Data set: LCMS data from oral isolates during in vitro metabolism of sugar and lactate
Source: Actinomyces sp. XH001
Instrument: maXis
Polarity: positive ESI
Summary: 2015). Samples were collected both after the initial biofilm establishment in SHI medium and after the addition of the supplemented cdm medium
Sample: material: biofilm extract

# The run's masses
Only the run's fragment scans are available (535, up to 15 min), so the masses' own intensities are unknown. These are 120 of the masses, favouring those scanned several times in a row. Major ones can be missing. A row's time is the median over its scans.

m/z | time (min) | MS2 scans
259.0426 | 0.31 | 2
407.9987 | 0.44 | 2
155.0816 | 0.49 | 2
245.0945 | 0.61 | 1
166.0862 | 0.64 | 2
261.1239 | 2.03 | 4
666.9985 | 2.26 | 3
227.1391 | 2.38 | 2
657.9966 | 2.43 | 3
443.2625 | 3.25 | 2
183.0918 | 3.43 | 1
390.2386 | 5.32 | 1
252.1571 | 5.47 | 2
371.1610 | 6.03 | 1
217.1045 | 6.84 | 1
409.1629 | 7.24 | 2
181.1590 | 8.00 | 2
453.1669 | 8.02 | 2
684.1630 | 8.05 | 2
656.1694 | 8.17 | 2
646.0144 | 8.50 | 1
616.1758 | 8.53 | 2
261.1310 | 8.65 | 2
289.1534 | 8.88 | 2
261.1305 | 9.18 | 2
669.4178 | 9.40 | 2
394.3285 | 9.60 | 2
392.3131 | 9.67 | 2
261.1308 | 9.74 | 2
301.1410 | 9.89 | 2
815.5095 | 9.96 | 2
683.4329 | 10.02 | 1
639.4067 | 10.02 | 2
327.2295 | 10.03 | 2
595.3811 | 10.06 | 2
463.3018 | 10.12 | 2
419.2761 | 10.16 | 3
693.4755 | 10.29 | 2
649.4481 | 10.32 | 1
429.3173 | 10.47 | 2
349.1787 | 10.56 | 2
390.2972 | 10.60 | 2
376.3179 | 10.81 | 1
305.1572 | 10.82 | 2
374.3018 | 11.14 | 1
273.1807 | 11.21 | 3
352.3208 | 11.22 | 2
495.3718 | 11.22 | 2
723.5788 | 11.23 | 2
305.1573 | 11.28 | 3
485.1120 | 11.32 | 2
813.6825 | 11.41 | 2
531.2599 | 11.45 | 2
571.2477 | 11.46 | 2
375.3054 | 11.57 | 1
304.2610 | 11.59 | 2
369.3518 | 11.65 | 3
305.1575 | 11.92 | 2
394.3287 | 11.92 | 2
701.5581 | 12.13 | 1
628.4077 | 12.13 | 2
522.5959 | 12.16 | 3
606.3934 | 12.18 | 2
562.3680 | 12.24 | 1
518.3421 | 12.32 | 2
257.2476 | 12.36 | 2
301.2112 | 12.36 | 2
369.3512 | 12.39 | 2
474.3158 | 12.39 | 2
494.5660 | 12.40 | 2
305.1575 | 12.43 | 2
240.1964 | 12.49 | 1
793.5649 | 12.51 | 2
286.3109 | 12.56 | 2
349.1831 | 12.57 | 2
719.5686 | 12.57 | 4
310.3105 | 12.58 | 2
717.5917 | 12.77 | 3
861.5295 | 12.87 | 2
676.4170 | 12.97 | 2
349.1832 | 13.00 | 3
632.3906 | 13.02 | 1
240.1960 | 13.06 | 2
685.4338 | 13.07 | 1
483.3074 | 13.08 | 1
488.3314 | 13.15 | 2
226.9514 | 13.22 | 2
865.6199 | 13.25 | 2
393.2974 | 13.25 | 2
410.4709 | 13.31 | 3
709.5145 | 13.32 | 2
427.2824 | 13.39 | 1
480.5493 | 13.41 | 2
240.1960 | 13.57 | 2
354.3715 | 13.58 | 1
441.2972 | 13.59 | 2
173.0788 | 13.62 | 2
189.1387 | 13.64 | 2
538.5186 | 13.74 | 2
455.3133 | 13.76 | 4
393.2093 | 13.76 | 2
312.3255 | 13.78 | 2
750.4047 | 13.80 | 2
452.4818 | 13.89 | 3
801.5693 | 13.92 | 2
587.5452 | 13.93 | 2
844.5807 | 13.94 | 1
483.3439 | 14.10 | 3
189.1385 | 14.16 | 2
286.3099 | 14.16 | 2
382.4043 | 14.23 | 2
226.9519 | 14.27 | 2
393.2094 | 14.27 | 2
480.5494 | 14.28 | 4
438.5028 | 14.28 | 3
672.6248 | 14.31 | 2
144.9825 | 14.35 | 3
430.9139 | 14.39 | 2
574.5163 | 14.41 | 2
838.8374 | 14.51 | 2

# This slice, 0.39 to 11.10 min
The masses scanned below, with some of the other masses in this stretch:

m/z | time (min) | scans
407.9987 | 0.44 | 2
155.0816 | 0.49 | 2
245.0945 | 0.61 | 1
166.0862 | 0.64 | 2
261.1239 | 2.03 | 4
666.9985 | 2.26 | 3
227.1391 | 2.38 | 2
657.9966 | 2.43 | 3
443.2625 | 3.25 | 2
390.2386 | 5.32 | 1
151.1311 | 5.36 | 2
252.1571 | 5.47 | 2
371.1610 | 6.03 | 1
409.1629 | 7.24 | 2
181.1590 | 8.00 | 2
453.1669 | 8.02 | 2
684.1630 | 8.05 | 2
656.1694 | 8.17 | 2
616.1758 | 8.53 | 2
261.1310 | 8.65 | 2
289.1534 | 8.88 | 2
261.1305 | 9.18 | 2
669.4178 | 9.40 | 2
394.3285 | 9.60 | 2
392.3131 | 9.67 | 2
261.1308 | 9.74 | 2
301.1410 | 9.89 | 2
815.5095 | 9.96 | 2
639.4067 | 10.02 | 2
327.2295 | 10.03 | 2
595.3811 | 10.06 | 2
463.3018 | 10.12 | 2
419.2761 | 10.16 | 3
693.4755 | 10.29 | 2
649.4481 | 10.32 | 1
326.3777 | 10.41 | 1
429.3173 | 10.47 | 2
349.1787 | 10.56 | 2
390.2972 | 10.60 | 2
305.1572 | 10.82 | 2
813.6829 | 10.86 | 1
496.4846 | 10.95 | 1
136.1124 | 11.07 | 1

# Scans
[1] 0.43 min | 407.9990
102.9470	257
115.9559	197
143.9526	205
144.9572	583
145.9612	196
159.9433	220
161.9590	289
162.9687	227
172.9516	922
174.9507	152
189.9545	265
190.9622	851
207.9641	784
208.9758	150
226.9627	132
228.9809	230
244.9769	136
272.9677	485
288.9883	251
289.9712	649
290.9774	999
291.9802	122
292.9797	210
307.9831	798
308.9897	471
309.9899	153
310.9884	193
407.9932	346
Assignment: Likely inorganic or metal-containing ion. Confidence 0.80.

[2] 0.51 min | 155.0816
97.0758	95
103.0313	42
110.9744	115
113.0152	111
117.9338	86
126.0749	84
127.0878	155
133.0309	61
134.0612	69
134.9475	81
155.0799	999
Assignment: Tentative composition C7H11N2O2+. This scan alone may not settle the call.

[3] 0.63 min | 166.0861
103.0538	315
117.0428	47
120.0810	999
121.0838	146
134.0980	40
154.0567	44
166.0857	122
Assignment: Likely Phenylalanine, NC(Cc1ccccc1)C(=O)O (C9H11NO2, [M+H]+). Confidence 0.90. Likely class: Carboxylic acids and derivatives.
Ranked candidates for C9H11NO2 [M+H]+:
- 0.90 Phenylalanine, NC(Cc1ccccc1)C(=O)O
- 0.10 none of these
Assigned peaks:
- m/z 103.0538 C8H7+ loss of CH5NO2
- m/z 120.0810 C8H10N+ phenylalanine immonium
- m/z 166.0857 C9H12NO2+ (precursor)

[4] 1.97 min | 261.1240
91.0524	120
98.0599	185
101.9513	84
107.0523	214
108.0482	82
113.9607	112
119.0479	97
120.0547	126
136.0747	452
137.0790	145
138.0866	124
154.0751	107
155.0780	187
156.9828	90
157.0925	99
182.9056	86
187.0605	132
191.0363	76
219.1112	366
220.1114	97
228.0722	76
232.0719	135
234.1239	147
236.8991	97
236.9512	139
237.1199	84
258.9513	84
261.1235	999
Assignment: Tentatively cyclo(tyrosyl-prolyl), O=C1NC(Cc2ccc(O)cc2)C(=O)N2CCCC12 or a related isomer (C14H16N2O3, [M+H]+).

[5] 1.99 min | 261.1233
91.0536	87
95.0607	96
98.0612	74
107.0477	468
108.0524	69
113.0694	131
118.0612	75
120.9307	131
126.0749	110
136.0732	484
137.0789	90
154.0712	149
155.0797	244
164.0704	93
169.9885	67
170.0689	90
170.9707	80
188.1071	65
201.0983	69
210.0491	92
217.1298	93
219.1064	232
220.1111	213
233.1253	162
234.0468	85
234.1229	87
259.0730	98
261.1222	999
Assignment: Composition C14H17N2O3+; not identified further.

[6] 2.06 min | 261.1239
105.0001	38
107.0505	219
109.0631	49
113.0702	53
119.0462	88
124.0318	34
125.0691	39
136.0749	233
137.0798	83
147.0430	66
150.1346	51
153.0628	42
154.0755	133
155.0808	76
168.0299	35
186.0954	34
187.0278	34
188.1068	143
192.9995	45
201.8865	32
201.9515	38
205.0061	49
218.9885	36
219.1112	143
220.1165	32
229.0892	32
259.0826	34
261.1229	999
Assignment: Tentatively cyclo(tyrosyl-prolyl), O=C1NC(Cc2ccc(O)cc2)C(=O)N2CCCC12 or a related isomer (C14H16N2O3, [M+H]+). Confidence 0.58. Likely class: Carboxylic acids and derivatives.
Assigned peaks:
- m/z 107.0505 C7H7O+
- m/z 109.0631 C7H9O+
- m/z 113.0702 C5H9N2O+
- m/z 119.0462 C3H7N2O3+
- m/z 125.0691 C6H9N2O+
- m/z 136.0749 C8H10NO+
- m/z 147.0430 C9H7O2+
- m/z 155.0808 C7H11N2O2+
- m/z 188.1068 C12H14NO+ loss of C2H3NO2
- m/z 219.1112 C12H15N2O2+ loss of C2H2O
- m/z 261.1229 C14H17N2O3+ (precursor)

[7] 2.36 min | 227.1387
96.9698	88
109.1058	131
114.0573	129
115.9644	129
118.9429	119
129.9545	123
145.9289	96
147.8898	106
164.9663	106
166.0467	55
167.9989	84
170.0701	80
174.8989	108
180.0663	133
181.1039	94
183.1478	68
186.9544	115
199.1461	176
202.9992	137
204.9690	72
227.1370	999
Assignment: Tentative composition C11H19N2O3+. This scan alone may not settle the call. Much of the strong signal is not assigned to this ion.

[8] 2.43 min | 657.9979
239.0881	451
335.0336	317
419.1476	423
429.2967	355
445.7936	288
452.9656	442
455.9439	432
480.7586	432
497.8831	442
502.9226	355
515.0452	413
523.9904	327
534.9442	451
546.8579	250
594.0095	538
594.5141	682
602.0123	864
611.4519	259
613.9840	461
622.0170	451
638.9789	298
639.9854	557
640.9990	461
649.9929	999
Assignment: Mass differences fit H2O to 639.9854, HCl to 622.0170. No formula scored well. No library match.

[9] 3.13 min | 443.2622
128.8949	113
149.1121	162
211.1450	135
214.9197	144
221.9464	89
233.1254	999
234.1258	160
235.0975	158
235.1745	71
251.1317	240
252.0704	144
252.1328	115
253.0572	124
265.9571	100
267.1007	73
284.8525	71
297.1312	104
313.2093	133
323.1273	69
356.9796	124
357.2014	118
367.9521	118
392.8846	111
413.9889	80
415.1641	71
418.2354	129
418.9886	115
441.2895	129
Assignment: Composition C22H36N4NaO4+; not identified further. This scan alone may not settle the call.

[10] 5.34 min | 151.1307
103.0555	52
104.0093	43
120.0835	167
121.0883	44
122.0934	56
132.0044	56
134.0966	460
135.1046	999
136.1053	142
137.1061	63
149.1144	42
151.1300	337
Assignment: Tentative composition C10H16N+. What was isolated is the M+1 isotope of that ion. Confidence 0.55.

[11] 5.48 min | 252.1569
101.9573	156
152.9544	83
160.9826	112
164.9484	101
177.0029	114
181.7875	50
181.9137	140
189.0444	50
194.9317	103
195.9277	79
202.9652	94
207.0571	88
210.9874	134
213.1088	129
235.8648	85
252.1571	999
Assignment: Composition C12H23NNaO3+; not identified further. This ion alone may not settle the call.

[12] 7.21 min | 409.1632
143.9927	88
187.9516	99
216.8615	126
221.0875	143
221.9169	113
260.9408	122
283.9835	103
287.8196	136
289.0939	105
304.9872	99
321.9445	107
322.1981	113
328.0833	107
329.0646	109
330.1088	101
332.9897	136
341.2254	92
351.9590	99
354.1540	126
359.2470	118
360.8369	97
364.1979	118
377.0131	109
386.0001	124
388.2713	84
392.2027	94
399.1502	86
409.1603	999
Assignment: Tentative composition C22H26NaO6+. This ion alone may not settle the call. Much of the strong signal is not assigned to this ion.

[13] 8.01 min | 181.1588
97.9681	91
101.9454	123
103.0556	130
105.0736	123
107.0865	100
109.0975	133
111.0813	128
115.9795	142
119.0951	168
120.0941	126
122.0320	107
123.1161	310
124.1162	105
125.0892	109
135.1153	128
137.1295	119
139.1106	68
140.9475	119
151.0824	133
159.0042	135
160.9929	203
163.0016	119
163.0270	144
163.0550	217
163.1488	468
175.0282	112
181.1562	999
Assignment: Tentative composition C12H21O+.

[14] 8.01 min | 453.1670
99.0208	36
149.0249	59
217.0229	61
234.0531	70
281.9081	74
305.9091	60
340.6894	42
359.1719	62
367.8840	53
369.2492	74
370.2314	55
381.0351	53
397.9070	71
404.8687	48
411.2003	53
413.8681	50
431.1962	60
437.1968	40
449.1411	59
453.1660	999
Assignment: Tentative composition C22H31KNaO6+. This ion alone may not settle the call.

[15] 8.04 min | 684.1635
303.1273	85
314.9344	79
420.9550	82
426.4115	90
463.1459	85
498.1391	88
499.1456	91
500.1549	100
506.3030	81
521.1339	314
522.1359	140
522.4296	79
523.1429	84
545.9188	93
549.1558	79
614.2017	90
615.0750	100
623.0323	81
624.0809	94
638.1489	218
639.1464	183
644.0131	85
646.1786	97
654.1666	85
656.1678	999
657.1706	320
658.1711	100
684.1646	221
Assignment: Mass differences fit CO to 656.1678, CH2O2 to 638.1489. No formula scored well. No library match.

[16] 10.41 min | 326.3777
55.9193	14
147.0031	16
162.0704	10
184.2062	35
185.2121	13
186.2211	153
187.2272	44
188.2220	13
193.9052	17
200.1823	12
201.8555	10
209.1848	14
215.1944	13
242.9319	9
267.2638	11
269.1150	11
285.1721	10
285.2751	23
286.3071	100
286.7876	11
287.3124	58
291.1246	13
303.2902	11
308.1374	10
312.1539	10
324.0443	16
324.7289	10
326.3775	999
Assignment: Tentatively Didecyl-dimethylammonium, CCCCCCCCCC[N+](C)(C)CCCCCCCCCC or a related isomer (C22H48N, [M]+).

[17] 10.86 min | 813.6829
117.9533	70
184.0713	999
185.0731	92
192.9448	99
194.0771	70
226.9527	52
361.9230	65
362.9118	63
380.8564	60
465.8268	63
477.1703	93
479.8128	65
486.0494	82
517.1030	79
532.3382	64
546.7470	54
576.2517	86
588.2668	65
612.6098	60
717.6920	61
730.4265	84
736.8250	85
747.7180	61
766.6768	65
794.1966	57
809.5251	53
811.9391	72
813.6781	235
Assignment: SM 42:2;O2, C47H93N2O6P, [M+H]+; sphingomyelin by its class-specific fragments.
Assigned peaks:
- m/z 184.0713 C5H15NO4P+
- m/z 612.6098 C42H78NO+
- m/z 813.6781 C47H94N2O6P+ (precursor)

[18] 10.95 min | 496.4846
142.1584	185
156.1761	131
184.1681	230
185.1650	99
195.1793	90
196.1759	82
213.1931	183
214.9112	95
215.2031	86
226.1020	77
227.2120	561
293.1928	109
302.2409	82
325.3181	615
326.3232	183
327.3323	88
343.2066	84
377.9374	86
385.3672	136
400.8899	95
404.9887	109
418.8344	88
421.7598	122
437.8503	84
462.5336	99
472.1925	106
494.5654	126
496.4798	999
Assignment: By mass alone: 156.1761 C10H22N+, 142.1584 C9H20N+. No formula scored well. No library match.

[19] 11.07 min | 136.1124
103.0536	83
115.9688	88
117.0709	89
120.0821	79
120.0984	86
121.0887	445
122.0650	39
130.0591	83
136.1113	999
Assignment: Composition C9H14N+; not identified further. Confidence 1.00.
Assigned peaks:
- m/z 120.0821 C8H10N+ loss of CH4
- m/z 136.1113 C9H14N+ (precursor)

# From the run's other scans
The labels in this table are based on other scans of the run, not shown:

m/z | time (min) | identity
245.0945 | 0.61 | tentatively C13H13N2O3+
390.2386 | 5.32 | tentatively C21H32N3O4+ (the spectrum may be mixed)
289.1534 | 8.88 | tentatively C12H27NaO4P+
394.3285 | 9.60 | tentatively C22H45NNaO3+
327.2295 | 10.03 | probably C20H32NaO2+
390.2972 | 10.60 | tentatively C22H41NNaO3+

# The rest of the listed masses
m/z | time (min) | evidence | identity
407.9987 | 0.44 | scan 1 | probably an inorganic or metal-containing ion
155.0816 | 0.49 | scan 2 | tentatively C7H11N2O2+
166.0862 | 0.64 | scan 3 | likely Phenylalanine, C9H11NO2 [M+H]+
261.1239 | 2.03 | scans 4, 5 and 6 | tentatively cyclo(tyrosyl-prolyl) or an isomer, C14H16N2O3 [M+H]+
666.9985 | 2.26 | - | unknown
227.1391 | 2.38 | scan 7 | tentatively C11H19N2O3+ (the spectrum may be mixed)
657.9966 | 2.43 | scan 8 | unknown
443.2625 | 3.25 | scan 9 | probably C22H36N4NaO4+
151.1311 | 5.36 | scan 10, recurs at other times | perhaps an isotope peak of C10H16N+ (perhaps background, or a peak's tail)
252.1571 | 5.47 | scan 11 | probably C12H23NNaO3+
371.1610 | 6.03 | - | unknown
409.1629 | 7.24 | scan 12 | tentatively C22H26NaO6+ (the spectrum may be mixed)
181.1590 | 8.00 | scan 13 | tentatively C12H21O+
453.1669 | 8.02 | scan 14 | tentatively C22H31KNaO6+
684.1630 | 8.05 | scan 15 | unknown
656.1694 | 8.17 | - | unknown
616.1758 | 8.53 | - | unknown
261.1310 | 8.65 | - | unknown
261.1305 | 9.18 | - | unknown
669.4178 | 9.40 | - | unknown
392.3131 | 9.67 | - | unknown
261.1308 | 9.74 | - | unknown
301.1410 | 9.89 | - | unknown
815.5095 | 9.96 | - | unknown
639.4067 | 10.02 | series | likely a PEG-type polymer or detergent, in a series with steps of C2H4O
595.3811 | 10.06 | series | likely a PEG-type polymer or detergent, in a series with steps of C2H4O
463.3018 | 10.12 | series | likely a PEG-type polymer or detergent, in a series with steps of C2H4O
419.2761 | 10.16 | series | likely a PEG-type polymer or detergent, in a series with steps of C2H4O
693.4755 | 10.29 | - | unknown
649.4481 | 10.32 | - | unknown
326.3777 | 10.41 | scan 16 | tentatively Didecyl-dimethylammonium or an isomer, C22H48N [M]+, usually a lab contaminant
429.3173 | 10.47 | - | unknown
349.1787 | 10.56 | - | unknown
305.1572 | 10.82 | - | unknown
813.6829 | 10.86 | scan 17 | SM 42:2;O2, C47H93N2O6P [M+H]+
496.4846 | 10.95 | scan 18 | unknown
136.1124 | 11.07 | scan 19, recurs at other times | C9H14N+ (perhaps background, or a peak's tail)